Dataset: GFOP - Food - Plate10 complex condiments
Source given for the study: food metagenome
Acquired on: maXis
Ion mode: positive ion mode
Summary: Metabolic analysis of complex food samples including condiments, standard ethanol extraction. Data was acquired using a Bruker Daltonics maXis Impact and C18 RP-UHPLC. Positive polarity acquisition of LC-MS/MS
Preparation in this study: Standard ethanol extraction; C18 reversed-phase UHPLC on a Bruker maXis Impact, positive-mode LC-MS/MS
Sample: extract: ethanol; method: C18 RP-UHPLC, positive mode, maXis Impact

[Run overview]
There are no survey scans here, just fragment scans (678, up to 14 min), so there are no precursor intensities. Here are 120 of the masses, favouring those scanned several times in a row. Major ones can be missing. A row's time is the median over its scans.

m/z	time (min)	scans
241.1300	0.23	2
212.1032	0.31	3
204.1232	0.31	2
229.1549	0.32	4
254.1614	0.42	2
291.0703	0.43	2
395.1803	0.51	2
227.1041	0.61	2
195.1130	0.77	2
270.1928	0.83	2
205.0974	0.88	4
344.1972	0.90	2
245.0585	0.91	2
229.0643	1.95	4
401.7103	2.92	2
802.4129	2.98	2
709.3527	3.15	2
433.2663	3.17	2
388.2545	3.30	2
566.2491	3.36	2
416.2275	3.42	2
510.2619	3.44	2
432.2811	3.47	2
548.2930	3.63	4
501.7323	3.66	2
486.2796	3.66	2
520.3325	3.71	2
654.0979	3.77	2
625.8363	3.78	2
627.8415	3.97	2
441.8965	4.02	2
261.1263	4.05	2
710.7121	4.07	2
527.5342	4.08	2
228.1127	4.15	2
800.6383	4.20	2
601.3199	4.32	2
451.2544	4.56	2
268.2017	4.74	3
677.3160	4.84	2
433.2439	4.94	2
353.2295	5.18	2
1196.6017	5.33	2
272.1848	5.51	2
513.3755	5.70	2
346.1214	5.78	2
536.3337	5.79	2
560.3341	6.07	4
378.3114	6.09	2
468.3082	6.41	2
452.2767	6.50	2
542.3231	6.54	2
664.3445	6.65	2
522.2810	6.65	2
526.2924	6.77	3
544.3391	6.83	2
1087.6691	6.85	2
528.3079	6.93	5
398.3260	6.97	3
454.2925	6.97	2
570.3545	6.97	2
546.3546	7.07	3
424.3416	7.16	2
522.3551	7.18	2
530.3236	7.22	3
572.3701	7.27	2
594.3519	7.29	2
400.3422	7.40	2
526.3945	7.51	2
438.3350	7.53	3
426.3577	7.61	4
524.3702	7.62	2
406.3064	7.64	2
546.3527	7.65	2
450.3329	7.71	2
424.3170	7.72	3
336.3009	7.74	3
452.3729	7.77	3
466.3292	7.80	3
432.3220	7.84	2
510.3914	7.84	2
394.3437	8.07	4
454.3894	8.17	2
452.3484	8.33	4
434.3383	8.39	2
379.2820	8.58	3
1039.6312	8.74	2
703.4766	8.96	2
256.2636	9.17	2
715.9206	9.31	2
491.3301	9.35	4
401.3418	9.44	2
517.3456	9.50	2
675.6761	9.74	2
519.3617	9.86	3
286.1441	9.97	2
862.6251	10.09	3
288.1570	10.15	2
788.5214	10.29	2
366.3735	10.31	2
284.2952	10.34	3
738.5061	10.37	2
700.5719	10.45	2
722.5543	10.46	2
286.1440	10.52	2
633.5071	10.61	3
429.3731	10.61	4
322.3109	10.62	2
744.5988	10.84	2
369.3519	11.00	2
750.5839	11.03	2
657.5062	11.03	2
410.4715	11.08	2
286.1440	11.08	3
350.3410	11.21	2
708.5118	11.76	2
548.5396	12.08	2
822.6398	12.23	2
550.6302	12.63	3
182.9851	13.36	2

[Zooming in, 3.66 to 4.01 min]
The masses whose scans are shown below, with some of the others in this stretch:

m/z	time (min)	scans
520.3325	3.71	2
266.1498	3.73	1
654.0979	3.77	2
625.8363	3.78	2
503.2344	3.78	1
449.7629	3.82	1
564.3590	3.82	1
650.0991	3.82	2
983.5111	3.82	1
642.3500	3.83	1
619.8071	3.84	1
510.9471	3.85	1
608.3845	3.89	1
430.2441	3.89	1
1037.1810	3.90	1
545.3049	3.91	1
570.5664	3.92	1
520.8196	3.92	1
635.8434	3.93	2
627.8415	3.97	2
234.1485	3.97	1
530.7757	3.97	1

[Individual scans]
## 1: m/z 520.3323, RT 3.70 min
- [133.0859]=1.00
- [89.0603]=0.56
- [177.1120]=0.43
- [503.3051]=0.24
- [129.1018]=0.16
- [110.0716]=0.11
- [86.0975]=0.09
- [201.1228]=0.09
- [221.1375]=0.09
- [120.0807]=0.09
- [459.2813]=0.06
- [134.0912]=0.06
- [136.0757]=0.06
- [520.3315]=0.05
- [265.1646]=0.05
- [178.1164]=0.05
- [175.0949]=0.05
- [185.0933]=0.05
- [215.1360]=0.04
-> Composition C22H50NO12+; not identified further. Likely class: Organooxygen compounds.
Fragment ions: 89.0603 C4H9O2+; 133.0859 C6H13O3+; 177.1120 C8H17O4+; 221.1375 C10H21O5+; 265.1646 C12H25O6+; 459.2813 C20H43O11+ (C2H7NO lost); 503.3051 C22H47O12+ (NH3 lost); 520.3315 C22H50NO12+ precursor

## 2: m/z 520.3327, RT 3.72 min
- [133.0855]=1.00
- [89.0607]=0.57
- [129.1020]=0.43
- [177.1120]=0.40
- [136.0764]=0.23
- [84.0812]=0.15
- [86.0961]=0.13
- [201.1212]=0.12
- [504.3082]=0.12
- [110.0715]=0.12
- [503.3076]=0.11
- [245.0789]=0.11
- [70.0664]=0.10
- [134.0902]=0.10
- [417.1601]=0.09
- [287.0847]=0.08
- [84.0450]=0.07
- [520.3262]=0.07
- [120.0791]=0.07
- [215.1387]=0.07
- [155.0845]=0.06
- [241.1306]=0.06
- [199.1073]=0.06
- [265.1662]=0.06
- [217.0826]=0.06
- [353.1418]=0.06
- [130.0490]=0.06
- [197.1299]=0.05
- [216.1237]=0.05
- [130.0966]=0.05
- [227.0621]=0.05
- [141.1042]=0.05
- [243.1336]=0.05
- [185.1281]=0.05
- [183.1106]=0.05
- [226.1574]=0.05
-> Composition C22H50NO12+; not identified further. Likely class: Organooxygen compounds.
Fragment ions: 89.0607 C4H9O2+; 133.0855 C6H13O3+; 177.1120 C8H17O4+; 216.1237 C10H18NO4+; 503.3076 C22H47O12+ (NH3 lost)

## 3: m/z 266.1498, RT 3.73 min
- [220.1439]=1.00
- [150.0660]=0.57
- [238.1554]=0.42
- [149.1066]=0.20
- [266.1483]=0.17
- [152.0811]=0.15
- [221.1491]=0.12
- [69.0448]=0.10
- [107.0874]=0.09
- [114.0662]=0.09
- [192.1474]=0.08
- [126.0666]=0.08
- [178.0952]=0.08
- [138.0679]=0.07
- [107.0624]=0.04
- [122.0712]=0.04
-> Composition C13H20N3O3+; not identified further.
Fragment ions: 69.0448 C3H5N2+; 114.0662 C4H8N3O+; 122.0712 C6H8N3+; 126.0666 C5H8N3O+; 149.1066 C9H13N2+; 150.0660 C7H8N3O+; 152.0811 C7H10N3O+; 220.1439 C12H18N3O+ (CH2O2 lost); 238.1554 C12H20N3O2+ (CO lost); 266.1483 C13H20N3O3+ precursor

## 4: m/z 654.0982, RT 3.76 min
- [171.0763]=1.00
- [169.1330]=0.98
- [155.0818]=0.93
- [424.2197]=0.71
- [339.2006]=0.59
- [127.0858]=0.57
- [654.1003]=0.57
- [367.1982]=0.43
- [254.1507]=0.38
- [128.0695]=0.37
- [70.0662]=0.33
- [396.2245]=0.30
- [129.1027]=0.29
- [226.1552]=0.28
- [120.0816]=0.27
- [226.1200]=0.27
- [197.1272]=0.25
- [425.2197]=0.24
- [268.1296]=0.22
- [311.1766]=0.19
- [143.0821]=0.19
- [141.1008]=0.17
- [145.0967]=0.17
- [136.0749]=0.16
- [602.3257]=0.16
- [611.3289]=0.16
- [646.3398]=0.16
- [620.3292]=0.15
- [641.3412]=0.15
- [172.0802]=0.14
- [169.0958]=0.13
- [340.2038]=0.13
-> Low-mass fragments fit 171.0763 C7H11N2O3+, 145.0967 C6H13N2O2+, 129.1027 C6H13N2O+, 120.0816 C8H10N+. No confident formula. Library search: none.

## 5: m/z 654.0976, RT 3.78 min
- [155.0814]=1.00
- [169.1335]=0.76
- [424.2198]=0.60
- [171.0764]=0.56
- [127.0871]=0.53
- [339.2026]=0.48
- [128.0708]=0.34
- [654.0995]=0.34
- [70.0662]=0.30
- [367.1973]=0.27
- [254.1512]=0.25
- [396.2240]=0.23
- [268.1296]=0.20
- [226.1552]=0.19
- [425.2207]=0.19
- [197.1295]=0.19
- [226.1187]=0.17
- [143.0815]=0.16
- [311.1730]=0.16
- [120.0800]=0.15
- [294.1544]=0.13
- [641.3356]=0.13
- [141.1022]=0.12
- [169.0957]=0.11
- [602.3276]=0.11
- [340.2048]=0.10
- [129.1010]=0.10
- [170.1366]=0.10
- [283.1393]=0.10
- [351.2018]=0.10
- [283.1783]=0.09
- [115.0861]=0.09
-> Low-mass fragments fit 171.0764 C7H11N2O3+, 143.0815 C6H11N2O2+, 128.0708 C6H10NO2+, 127.0871 C6H11N2O+, 120.0800 C8H10N+, 115.0861 C5H11N2O+. No confident formula. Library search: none.

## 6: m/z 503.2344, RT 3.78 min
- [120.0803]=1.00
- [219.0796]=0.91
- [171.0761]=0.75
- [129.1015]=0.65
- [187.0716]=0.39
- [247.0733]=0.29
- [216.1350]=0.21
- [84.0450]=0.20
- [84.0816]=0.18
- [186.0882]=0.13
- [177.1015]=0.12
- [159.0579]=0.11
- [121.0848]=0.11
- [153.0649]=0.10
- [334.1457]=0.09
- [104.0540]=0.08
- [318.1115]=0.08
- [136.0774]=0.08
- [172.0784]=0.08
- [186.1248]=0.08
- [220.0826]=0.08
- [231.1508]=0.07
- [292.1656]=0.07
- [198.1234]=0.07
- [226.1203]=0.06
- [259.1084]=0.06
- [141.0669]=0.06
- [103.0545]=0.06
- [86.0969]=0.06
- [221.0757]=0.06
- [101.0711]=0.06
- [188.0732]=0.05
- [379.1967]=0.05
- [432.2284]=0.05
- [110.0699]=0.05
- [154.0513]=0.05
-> Low-mass fragments fit 171.0761 C7H11N2O3+, 120.0803 C8H10N+, 103.0545 C8H7+, 101.0711 C4H9N2O+, 86.0969 C5H12N+, 84.0816 C5H10N+, 84.0450 C4H6NO+. No confident formula. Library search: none.

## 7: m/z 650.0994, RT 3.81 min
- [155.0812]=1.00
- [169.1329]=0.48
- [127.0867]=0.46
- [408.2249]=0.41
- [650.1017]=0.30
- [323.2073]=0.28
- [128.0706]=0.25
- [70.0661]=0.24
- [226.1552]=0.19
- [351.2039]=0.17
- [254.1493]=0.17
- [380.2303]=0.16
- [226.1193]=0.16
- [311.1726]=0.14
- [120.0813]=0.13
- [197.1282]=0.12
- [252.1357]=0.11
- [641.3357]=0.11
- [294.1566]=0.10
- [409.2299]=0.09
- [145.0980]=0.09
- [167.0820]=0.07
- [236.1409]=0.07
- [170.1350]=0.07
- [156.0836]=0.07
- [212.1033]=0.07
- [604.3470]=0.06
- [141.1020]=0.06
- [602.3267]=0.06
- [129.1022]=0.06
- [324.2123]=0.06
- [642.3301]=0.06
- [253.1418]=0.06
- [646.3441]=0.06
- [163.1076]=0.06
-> Low-mass fragments fit 163.1076 C6H15N2O3+, 127.0867 C6H11N2O+, 120.0813 C8H10N+. No confident formula. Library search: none.

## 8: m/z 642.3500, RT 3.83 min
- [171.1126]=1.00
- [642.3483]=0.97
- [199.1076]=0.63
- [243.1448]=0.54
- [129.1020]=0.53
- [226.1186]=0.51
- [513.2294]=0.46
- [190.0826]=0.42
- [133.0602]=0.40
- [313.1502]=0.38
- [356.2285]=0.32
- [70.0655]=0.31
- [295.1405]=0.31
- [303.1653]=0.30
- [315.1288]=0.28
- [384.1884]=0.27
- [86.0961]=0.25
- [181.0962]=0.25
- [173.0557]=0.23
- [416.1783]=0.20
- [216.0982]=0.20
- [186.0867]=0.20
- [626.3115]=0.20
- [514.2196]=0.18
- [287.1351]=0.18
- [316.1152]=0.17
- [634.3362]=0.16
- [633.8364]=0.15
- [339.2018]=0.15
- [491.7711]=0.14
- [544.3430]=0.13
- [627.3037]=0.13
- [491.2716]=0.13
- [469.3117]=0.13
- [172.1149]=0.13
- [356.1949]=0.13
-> Best ion formula, uncertain: C32H52NO12+. This spectrum alone may not be enough to confirm it.

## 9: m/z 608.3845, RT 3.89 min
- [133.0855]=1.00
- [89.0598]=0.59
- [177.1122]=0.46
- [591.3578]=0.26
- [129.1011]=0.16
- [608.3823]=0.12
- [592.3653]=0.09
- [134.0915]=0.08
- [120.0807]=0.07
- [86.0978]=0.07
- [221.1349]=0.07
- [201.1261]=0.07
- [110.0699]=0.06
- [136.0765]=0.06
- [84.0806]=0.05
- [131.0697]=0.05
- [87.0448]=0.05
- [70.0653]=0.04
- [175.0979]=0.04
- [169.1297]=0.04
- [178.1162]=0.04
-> Composition C26H58NO14+; not identified further. Likely class: Organooxygen compounds.
Fragment ions: 87.0448 C4H7O2+; 89.0598 C4H9O2+; 131.0697 C6H11O3+; 133.0855 C6H13O3+; 177.1122 C8H17O4+; 591.3578 C26H55O14+ (NH3 lost); 608.3823 C26H58NO14+ precursor

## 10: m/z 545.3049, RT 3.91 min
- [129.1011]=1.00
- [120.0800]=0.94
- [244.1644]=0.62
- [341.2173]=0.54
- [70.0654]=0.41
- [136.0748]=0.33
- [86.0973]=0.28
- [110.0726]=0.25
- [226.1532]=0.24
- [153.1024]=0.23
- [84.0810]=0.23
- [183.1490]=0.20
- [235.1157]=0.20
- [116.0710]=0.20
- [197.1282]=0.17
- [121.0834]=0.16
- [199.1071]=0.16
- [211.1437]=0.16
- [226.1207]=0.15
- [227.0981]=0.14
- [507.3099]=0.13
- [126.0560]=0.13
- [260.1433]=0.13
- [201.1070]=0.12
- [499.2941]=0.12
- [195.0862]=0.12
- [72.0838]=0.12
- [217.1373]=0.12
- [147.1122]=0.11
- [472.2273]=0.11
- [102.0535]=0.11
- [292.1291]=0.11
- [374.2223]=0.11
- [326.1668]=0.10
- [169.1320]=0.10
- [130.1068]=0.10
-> Low-mass fragments fit 153.1024 C8H13N2O+, 147.1122 C6H15N2O2+, 120.0800 C8H10N+, 116.0710 C5H10NO2+, 86.0973 C5H12N+, 84.0810 C5H10N+, 70.0654 C4H8N+. No confident formula. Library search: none.

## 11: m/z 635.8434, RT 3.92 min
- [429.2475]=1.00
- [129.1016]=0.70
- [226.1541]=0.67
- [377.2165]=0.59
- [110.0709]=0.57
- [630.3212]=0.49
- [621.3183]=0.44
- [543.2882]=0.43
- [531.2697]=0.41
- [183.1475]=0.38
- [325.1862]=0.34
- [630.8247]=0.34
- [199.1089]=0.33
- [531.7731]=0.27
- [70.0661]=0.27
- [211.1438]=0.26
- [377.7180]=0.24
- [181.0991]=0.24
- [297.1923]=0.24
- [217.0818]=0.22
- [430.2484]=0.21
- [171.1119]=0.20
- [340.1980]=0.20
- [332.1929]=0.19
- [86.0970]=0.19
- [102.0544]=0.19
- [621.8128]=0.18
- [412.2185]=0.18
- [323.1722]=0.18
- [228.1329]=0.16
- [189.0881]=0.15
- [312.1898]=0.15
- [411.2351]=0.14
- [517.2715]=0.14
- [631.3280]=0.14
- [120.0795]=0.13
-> Low-mass fragments fit 110.0709 C5H8N3+, 102.0544 C4H8NO2+, 86.0970 C5H12N+. No confident formula. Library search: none.

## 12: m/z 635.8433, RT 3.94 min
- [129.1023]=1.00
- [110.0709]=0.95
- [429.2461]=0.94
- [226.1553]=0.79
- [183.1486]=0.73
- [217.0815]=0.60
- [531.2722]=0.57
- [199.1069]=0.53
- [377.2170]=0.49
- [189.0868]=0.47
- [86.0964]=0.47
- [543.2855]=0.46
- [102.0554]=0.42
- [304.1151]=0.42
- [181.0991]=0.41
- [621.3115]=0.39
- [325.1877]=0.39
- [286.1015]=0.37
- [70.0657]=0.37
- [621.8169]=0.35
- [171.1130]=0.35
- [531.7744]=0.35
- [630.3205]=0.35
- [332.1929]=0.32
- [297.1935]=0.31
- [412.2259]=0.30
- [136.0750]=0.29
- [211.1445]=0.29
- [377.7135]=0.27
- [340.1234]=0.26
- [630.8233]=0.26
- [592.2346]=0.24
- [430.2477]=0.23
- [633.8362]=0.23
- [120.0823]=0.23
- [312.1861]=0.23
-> Low-mass fragments fit 129.1023 C6H13N2O+, 110.0709 C5H8N3+, 102.0554 C4H8NO2+, 86.0964 C5H12N+, 70.0657 C4H8N+. No confident formula. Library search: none.

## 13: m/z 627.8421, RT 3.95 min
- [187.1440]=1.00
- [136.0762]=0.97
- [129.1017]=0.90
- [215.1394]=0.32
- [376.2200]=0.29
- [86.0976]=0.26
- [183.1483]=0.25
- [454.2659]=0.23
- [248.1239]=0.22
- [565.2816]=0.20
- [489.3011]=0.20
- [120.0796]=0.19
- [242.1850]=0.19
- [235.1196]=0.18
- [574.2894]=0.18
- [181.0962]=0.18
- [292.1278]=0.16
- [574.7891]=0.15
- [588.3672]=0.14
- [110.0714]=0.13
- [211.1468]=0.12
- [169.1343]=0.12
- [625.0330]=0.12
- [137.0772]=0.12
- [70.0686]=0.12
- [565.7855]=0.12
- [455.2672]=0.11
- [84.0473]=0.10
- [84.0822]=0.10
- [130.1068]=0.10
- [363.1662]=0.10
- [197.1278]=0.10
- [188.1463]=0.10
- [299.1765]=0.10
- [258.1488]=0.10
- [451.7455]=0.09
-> Low-mass fragments fit 169.1343 C9H17N2O+, 136.0762 C8H10NO+. No confident formula. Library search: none.

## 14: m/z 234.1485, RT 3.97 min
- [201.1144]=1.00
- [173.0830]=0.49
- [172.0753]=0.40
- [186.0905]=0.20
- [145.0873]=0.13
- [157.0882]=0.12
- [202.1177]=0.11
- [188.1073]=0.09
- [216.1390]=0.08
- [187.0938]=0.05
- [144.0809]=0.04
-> Composition C14H20NO2+; not identified further. Likely class: Indoles and derivatives.
Fragment ions: 144.0809 C10H10N+ (C4H10O2 lost); 157.0882 C11H11N+•; 172.0753 C11H10NO+; 173.0830 C11H11NO+•; 186.0905 C12H12NO+; 188.1073 C12H14NO+ (C2H6O lost); 201.1144 C13H15NO+•; 216.1390 C14H18NO+ (H2O lost)

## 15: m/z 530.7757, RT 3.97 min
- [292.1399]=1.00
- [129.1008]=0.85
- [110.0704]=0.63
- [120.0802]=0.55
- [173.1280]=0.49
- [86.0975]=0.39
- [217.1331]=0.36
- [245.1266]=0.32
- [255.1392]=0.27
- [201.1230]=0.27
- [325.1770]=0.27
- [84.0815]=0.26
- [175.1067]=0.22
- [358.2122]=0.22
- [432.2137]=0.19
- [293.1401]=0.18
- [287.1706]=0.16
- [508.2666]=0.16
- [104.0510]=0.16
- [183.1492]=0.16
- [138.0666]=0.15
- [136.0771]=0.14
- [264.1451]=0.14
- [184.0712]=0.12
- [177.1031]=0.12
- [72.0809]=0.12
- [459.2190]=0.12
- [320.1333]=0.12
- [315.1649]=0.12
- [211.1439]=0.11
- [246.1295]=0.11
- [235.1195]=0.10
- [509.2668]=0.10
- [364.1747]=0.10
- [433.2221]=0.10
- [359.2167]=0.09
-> Low-mass fragments fit 120.0802 C8H10N+, 110.0704 C5H8N3+, 84.0815 C5H10N+, 72.0809 C4H10N+. No confident formula. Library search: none.

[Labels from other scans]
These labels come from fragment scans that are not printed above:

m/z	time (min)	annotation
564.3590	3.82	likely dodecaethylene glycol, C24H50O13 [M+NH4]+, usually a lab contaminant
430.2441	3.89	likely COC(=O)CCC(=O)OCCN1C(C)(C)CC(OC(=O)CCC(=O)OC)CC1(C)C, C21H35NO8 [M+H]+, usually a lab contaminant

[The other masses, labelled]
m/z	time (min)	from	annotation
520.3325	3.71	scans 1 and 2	C22H50NO12+
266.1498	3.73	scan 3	C13H20N3O3+
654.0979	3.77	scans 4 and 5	unlabelled
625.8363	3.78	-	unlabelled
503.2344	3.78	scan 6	unlabelled
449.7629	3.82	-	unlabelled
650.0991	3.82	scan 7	unlabelled
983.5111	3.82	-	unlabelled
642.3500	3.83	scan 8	tentatively C32H52NO12+
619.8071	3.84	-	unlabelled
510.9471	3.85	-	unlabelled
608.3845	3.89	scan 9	C26H58NO14+
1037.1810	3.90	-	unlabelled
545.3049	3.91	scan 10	unlabelled
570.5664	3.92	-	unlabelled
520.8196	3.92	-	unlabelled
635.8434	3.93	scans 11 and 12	unlabelled
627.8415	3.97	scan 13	unlabelled
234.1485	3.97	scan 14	C14H20NO2+
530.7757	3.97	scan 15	unlabelled